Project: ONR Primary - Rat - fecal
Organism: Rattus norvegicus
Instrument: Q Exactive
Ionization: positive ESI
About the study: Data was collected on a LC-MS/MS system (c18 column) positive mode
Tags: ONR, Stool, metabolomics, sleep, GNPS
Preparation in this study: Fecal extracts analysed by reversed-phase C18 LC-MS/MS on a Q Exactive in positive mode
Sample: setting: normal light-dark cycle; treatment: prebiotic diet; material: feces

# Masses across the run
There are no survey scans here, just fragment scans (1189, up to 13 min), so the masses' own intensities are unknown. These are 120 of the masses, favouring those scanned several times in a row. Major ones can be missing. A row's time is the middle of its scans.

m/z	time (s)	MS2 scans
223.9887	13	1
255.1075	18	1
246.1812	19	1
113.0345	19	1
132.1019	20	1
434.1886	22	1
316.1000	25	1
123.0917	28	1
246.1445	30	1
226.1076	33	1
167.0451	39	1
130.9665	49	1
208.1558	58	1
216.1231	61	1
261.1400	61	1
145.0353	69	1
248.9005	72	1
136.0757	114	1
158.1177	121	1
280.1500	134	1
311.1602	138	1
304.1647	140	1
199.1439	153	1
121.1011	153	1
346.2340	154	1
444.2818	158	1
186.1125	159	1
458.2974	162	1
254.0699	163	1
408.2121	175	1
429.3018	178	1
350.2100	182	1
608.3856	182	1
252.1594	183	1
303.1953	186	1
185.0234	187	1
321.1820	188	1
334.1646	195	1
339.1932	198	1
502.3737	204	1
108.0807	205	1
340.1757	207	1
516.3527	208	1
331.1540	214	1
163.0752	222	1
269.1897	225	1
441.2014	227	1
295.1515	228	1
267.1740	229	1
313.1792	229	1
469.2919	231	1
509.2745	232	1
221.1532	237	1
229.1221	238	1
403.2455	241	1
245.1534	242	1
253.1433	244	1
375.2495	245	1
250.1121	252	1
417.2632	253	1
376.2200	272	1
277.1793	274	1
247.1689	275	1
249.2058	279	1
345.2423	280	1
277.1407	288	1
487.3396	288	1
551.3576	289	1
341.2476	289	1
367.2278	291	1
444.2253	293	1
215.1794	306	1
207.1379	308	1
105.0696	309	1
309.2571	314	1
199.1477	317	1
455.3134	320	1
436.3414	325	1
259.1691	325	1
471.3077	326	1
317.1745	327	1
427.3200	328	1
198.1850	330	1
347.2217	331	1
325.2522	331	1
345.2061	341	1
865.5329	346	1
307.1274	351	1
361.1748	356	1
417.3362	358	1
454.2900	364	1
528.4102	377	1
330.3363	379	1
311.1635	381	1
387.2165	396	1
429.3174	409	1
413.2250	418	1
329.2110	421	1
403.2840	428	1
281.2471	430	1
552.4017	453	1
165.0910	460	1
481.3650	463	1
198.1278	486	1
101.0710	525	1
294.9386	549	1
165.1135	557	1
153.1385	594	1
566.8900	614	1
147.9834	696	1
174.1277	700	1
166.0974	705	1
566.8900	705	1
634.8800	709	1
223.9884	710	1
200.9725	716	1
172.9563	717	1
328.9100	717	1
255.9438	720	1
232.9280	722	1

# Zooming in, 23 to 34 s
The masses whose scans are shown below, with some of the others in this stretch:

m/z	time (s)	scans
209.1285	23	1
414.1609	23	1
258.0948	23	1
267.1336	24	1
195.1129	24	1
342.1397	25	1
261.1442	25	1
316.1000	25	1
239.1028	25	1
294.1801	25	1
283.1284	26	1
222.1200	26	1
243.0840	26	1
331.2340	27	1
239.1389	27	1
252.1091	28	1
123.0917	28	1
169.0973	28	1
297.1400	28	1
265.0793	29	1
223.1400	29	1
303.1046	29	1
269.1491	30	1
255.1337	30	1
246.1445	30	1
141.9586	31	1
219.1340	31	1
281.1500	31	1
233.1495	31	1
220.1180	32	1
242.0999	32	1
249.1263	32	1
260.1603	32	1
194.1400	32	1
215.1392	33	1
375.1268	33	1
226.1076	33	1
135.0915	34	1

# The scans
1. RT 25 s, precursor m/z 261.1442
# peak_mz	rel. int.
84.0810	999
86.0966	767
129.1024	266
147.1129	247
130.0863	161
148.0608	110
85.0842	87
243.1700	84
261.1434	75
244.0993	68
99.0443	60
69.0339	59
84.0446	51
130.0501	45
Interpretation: Ion C11H21N2O5+, likely [M+H]+ of C11H20N2O5; structure open.
Assigned peaks:
- 261.1434: C11H21N2O5+ precursor
- 148.0608: C5H10NO4+
- 147.1129: C6H15N2O2+
- 130.0863: C6H12NO2+
- 130.0501: C5H8NO3+
- 129.1024: C6H13N2O+
- 99.0443: C5H7O2+
- 86.0966: C5H12N+
- 84.0810: C5H10N+
- 84.0446: C4H6NO+
- 69.0339: C4H5O+
Ranked candidates for C11H20N2O5 [M+H]+:
- Isoleucylglutamate, CCC(C)C(N)C(=O)NC(CCC(=O)O)C(=O)O: 16%
- Leu-Glu, CC(C)CC(N)C(=O)NC(CCC(=O)O)C(=O)O: 8%
- not listed: 76%

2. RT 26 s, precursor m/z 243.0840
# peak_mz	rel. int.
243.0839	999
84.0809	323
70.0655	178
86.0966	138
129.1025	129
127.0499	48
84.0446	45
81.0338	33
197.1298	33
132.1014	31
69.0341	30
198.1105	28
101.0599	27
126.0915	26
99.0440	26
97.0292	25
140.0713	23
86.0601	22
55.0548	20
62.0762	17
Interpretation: Low-mass fragments fit 140.0713 C7H10NO2+, 127.0499 C5H7N2O2+, 101.0599 C5H9O2+, 99.0440 C5H7O2+, 86.0601 C4H8NO+, 84.0809 C5H10N+, 84.0446 C4H6NO+, 81.0338 C5H5O+, 70.0655 C4H8N+, 69.0341 C4H5O+, 55.0548 C4H7+. Possible markers: 84.0809 (lysine or pipecolate immonium), 70.0655 (proline immonium).

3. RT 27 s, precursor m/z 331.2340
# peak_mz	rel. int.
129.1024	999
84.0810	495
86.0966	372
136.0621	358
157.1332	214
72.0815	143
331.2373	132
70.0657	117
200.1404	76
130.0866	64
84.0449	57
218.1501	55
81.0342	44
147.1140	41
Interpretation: [M+H]+ of C15H30N4O4; a weak lead is alanylisoleucyllysine, CCC(C)C(NC(=O)C(C)N)C(=O)NC(CCCCN)C(=O)O or something close to it.
Assigned peaks:
- 331.2373: C15H31N4O4+ precursor
- 218.1501: C9H20N3O3+
- 200.1404: C9H18N3O2+
- 157.1332: C8H17N2O+
- 130.0866: C6H12NO2+
- 129.1024: C6H13N2O+
- 86.0966: C5H12N+
- 84.0810: C5H10N+
- 84.0449: C4H6NO+
- 81.0342: C5H5O+
- 72.0815: C4H10N+
- 70.0657: C4H8N+

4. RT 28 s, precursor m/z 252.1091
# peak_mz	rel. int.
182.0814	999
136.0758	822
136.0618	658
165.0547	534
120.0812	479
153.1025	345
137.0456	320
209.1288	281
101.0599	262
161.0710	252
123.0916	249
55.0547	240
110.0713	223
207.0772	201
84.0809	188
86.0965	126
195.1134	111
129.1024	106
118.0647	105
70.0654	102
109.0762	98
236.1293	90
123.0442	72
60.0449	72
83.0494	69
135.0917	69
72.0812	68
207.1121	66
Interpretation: Tentative composition C10H14N5O3+.
Assigned peaks:
- 161.0710: C9H9N2O+
- 153.1025: C8H13N2O+
- 137.0456: C5H5N4O+
- 136.0758: C8H10NO+
- 136.0618: C5H6N5+
- 135.0917: C8H11N2+
- 123.0916: C7H11N2+
- 123.0442: C7H7O2+
- 120.0812: C8H10N+
- 118.0647: C8H8N+
- 110.0713: C5H8N3+
- 109.0762: C6H9N2+
- 101.0599: C5H9O2+
- 84.0809: C5H10N+
- 83.0494: C5H7O+
- 72.0812: C4H10N+
- 70.0654: C4H8N+
- 60.0449: C2H6NO+
- 55.0547: C4H7+
Ranked candidates for C10H13N5O3 [M+H]+:
- cordycepin, Nc1ncnc2c1ncn2C1OC(CO)CC1O: 14%
- Nc1ncnc2c1cnn2C1OC(CO)CC1O: 4%
- Nc1ncnc2c1ncn2C1OCC(CO)C1O: 4%
- 5-(6-aminopurin-7-yl)-2-(hydroxymethyl)oxolan-3-ol, Nc1ncnc2ncn(C3CC(O)C(CO)O3)c12: 4%
- 5'-deoxyadenosine, CC1OC(n2cnc3c(N)ncnc32)C(O)C1O: 4%
- not listed: 70%

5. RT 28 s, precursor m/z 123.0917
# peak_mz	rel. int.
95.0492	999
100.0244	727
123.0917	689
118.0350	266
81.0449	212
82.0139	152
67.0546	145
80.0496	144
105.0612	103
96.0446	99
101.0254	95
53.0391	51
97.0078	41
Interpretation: Tentative composition C7H11N2+. This scan alone may not settle the call.

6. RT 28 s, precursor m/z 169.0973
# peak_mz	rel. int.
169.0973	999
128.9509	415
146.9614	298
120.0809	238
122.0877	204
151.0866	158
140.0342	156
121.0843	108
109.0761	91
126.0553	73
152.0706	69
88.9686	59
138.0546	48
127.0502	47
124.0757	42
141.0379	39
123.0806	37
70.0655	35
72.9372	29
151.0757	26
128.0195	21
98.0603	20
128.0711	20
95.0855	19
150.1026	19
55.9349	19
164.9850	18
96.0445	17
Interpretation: Tentative composition C8H13N2O2+.

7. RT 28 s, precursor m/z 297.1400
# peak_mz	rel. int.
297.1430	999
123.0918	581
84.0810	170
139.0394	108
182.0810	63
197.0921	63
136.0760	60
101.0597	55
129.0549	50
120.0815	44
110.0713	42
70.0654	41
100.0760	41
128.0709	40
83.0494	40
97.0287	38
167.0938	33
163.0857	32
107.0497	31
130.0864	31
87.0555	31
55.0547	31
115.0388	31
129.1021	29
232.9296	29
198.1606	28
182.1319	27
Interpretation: Low-mass fragments fit 136.0760 C8H10NO+, 130.0864 C6H12NO2+, 128.0709 C6H10NO2+, 123.0918 C7H11N2+, 120.0815 C8H10N+, 115.0388 C5H7O3+, 100.0760 C5H10NO+, 97.0287 C5H5O2+, 87.0555 C3H7N2O+, 84.0810 C5H10N+, 83.0494 C5H7O+, 70.0654 C4H8N+, 55.0547 C4H7+. Possible markers: 84.0810 (lysine or pipecolate immonium).

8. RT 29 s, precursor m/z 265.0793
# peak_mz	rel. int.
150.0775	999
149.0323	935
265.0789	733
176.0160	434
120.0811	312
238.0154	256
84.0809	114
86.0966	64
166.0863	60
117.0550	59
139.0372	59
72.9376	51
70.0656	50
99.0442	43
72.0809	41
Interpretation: Likely Thymidine, Cc1cn(C2CC(O)C(CO)O2)c(=O)[nH]c1=O (C10H14N2O5, [M+Na]+).

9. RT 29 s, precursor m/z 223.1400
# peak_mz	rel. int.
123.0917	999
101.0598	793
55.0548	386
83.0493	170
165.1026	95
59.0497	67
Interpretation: Candidate ion formulas, none certain: C7H19N4O4+, score 0.10. Low-mass fragments fit 101.0598 C5H9O2+, 83.0493 C5H7O+.

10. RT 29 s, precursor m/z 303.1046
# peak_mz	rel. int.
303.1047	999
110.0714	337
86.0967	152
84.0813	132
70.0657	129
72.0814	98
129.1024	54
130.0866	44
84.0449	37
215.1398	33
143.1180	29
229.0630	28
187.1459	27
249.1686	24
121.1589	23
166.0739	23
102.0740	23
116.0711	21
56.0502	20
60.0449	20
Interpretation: Candidate ion formulas, none certain: C9H15N6O6+, score 0.19. Low-mass fragments fit 129.1024 C6H13N2O+, 110.0714 C5H8N3+, 86.0967 C5H12N+, 84.0813 C5H10N+, 84.0449 C4H6NO+, 72.0814 C4H10N+, 70.0657 C4H8N+, 60.0449 C2H6NO+. Possible markers: 110.0714 (histidine immonium), 86.0967 (leucine or isoleucine immonium), 84.0813 (lysine or pipecolate immonium).

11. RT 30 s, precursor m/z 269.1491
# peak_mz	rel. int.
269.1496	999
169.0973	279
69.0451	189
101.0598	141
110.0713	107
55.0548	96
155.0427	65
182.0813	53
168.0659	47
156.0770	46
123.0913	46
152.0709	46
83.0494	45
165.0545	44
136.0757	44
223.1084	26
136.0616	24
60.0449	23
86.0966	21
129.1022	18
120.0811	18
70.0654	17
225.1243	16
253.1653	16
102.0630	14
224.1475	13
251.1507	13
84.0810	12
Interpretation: Tentative composition C13H21N2O4+. This ion alone may not settle the call.
Assigned peaks:
- 269.1496: C13H21N2O4+ precursor
- 225.1243: C11H17N2O3+
- 223.1084: C11H15N2O3+
- 182.0813: C9H12NO3+
- 169.0973: C8H13N2O2+
- 168.0659: C8H10NO3+
- 165.0545: C9H9O3+
- 152.0709: C8H10NO2+
- 136.0757: C8H10NO+
- 129.1022: C6H13N2O+
- 123.0913: C7H11N2+
- 120.0811: C8H10N+
- 101.0598: C5H9O2+
- 86.0966: C5H12N+
- 84.0810: C5H10N+
- 83.0494: C5H7O+
- 70.0654: C4H8N+
- 69.0451: C3H5N2+
- 60.0449: C2H6NO+
- 55.0548: C4H7+

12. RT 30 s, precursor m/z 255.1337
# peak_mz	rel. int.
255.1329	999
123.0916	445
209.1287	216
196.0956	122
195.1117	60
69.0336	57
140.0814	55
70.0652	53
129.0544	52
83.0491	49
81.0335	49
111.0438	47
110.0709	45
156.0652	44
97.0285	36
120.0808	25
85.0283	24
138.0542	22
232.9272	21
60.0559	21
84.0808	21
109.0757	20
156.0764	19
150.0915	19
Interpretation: [M+H]+ of C12H18N2O4; a weak lead is CC(C)C(NC(=O)CNCc1ccco1)C(=O)O or something close to it.
Assigned peaks:
- 255.1329: C12H19N2O4+ precursor
- 209.1287: C11H17N2O2+
- 156.0652: C7H10NO3+
- 150.0915: C9H12NO+
- 138.0542: C7H8NO2+
- 129.0544: C6H9O3+
- 123.0916: C7H11N2+
- 120.0808: C8H10N+
- 111.0438: C6H7O2+
- 109.0757: C6H9N2+
- 97.0285: C5H5O2+
- 85.0283: C4H5O2+
- 84.0808: C5H10N+
- 83.0491: C5H7O+
- 81.0335: C5H5O+
- 70.0652: C4H8N+
- 69.0336: C4H5O+
Ranked candidates for C12H18N2O4 [M+H]+:
- CC(C)C(NC(=O)CNCc1ccco1)C(=O)O: 23%
- CC(=O)NCCCC(NCc1ccco1)C(=O)O (in silico): 4%
- not listed: 73%

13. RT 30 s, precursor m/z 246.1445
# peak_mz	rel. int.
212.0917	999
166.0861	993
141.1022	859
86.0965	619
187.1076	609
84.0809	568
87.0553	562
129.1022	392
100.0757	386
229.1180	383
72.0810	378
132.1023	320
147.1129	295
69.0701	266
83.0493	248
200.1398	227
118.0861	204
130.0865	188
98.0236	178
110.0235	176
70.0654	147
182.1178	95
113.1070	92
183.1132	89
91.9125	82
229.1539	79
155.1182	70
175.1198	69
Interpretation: Ion C10H20N3O4+, likely [M+H]+ of C10H19N3O4; structure open.
Assigned peaks:
- 229.1180: C10H17N2O4+
- 200.1398: C9H18N3O2+
- 187.1076: C8H15N2O3+
- 183.1132: C9H15N2O2+
- 166.0861: C9H12NO2+
- 155.1182: C8H15N2O+
- 147.1129: C6H15N2O2+
- 141.1022: C7H13N2O+
- 132.1023: C6H14NO2+
- 130.0865: C6H12NO2+
- 129.1022: C6H13N2O+
- 118.0861: C5H12NO2+
- 113.1070: C6H13N2+
- 110.0235: C5H4NO2+
- 100.0757: C5H10NO+
- 98.0236: C4H4NO2+
- 87.0553: C3H7N2O+
- 86.0965: C5H12N+
- 84.0809: C5H10N+
- 83.0493: C5H7O+
- 72.0810: C4H10N+
- 70.0654: C4H8N+
- 69.0701: C5H9+
Ranked candidates for C10H19N3O4 [M+H]+:
- Asparaginyl-Isoleucine, CCC(C)C(NC(=O)C(N)CC(N)=O)C(=O)O: 11%
- Asn-Leu, CC(C)CC(NC(=O)C(N)CC(N)=O)C(=O)O: 5%
- not listed: 84%

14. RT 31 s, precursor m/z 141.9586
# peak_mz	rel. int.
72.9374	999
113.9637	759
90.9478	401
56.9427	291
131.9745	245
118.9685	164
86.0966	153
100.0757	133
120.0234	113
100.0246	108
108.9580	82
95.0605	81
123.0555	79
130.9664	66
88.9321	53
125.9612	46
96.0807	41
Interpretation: Likely inorganic or metal-containing ion.

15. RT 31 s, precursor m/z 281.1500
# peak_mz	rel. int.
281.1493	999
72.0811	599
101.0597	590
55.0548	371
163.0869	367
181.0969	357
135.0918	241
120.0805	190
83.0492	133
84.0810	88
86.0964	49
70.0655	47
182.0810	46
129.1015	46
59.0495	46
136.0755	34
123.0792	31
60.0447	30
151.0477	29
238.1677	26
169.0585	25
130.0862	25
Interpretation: Tentative composition C14H21N2O4+. This ion alone may not settle the call.
Assigned peaks:
- 281.1493: C14H21N2O4+ precursor
- 182.0810: C9H12NO3+
- 181.0969: C9H13N2O2+
- 163.0869: C9H11N2O+
- 136.0755: C8H10NO+
- 135.0918: C8H11N2+
- 130.0862: C6H12NO2+
- 129.1015: C6H13N2O+
- 120.0805: C8H10N+
- 101.0597: C5H9O2+
- 86.0964: C5H12N+
- 84.0810: C5H10N+
- 83.0492: C5H7O+
- 72.0811: C4H10N+
- 70.0655: C4H8N+
- 60.0447: C2H6NO+
- 59.0495: C3H7O+
- 55.0548: C4H7+

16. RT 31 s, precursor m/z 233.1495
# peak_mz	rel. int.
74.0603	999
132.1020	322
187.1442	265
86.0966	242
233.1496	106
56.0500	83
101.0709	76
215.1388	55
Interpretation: Ion C10H21N2O4+, likely [M+H]+ of C10H20N2O4; structure open. Class: Carboxylic acids and derivatives.
Assigned peaks:
- 233.1496: C10H21N2O4+ precursor
- 215.1388: C10H19N2O3+
- 187.1442: C9H19N2O2+
- 132.1020: C6H14NO2+
- 101.0709: C4H9N2O+
- 86.0966: C5H12N+
- 74.0603: C3H8NO+
- 56.0500: C3H6N+

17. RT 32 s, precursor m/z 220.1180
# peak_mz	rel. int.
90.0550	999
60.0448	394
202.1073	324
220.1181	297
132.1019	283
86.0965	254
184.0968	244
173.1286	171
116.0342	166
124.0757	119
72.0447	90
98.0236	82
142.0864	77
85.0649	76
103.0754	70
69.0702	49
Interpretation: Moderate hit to pantothenic acid, CC(C)(CO)C(O)C(=O)NCCC(=O)O; C9H17NO5 as [M+H]+. The formula is firmer than the structure.
Assigned peaks:
- 220.1181: C9H18NO5+ precursor
- 202.1073: C9H16NO4+
- 184.0968: C9H14NO3+
- 142.0864: C7H12NO2+
- 124.0757: C7H10NO+
- 116.0342: C4H6NO3+
- 103.0754: C5H11O2+
- 98.0236: C4H4NO2+
- 90.0550: C3H8NO2+
- 86.0965: C5H12N+
- 85.0649: C5H9O+
- 72.0447: C3H6NO+
- 69.0702: C5H9+

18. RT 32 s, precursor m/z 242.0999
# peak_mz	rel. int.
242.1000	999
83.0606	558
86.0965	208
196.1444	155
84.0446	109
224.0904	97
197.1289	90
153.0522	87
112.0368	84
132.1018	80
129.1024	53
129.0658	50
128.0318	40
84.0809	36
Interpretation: Comes out with scan 17, and together they fit one molecule, C9H17NO5, as [M+H]+ there and [M+Na]+ here. The ion is then C9H17NNaO5+.

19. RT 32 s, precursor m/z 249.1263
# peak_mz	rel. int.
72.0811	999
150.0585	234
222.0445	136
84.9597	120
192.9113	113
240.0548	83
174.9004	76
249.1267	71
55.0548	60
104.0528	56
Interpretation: [M+H]+ of C10H20N2O3S; a weak lead is CSCCC(NC(=O)C(N)C(C)C)C(=O)O or something close to it.
Assigned peaks:
- 249.1267: C10H21N2O3S+ precursor
- 150.0585: C5H12NO2S+
- 104.0528: C4H10NS+
- 72.0811: C4H10N+
- 55.0548: C4H7+
Ranked candidates for C10H20N2O3S [M+H]+:
- CSCCC(NC(=O)C(N)C(C)C)C(=O)O: 49%
- not listed: 51%

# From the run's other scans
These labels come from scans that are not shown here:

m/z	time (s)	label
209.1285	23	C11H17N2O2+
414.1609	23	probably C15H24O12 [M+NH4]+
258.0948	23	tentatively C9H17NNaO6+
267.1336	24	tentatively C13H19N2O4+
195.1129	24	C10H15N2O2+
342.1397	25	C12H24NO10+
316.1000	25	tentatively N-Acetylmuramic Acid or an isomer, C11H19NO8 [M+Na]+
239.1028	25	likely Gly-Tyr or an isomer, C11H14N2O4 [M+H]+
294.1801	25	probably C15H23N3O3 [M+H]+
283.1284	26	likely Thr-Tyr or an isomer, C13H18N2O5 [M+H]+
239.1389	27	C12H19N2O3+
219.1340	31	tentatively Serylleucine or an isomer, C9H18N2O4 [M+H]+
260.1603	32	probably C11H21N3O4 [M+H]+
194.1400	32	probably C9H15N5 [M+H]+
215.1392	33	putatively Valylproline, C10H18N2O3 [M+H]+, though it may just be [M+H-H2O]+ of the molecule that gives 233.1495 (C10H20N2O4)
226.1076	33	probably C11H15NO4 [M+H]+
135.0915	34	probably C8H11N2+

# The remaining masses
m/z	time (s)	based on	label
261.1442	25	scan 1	probably C11H20N2O5 [M+H]+
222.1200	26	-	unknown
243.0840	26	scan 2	unknown
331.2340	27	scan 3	tentatively alanylisoleucyllysine or an isomer, C15H30N4O4 [M+H]+
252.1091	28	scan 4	tentatively C10H14N5O3+
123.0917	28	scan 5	tentatively C7H11N2+
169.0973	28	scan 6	tentatively C8H13N2O2+
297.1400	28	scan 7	unknown
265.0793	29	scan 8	likely Thymidine, C10H14N2O5 [M+Na]+
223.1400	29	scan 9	unknown
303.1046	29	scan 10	unknown
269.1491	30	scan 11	tentatively C13H21N2O4+
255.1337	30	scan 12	tentatively CC(C)C(NC(=O)CNCc1ccco1)C(=O)O or an isomer, C12H18N2O4 [M+H]+
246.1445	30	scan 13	probably C10H19N3O4 [M+H]+
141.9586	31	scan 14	probably an inorganic or metal-containing ion
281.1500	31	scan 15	tentatively C14H21N2O4+
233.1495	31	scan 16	probably C10H20N2O4 [M+H]+
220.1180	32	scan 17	tentatively pantothenic acid or an isomer, C9H17NO5 [M+H]+
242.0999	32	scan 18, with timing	probably [M+Na]+ of the molecule that gives 220.1180 (tentatively pantothenic acid or an isomer)
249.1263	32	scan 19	tentatively CSCCC(NC(=O)C(N)C(C)C)C(=O)O or an isomer, C10H20N2O3S [M+H]+
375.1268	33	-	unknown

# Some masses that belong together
- At 32 s, 2 masses probably come from one molecule, tentatively pantothenic acid or an isomer (C9H17NO5): 220.1180 [M+H]+ and 242.0999 [M+Na]+.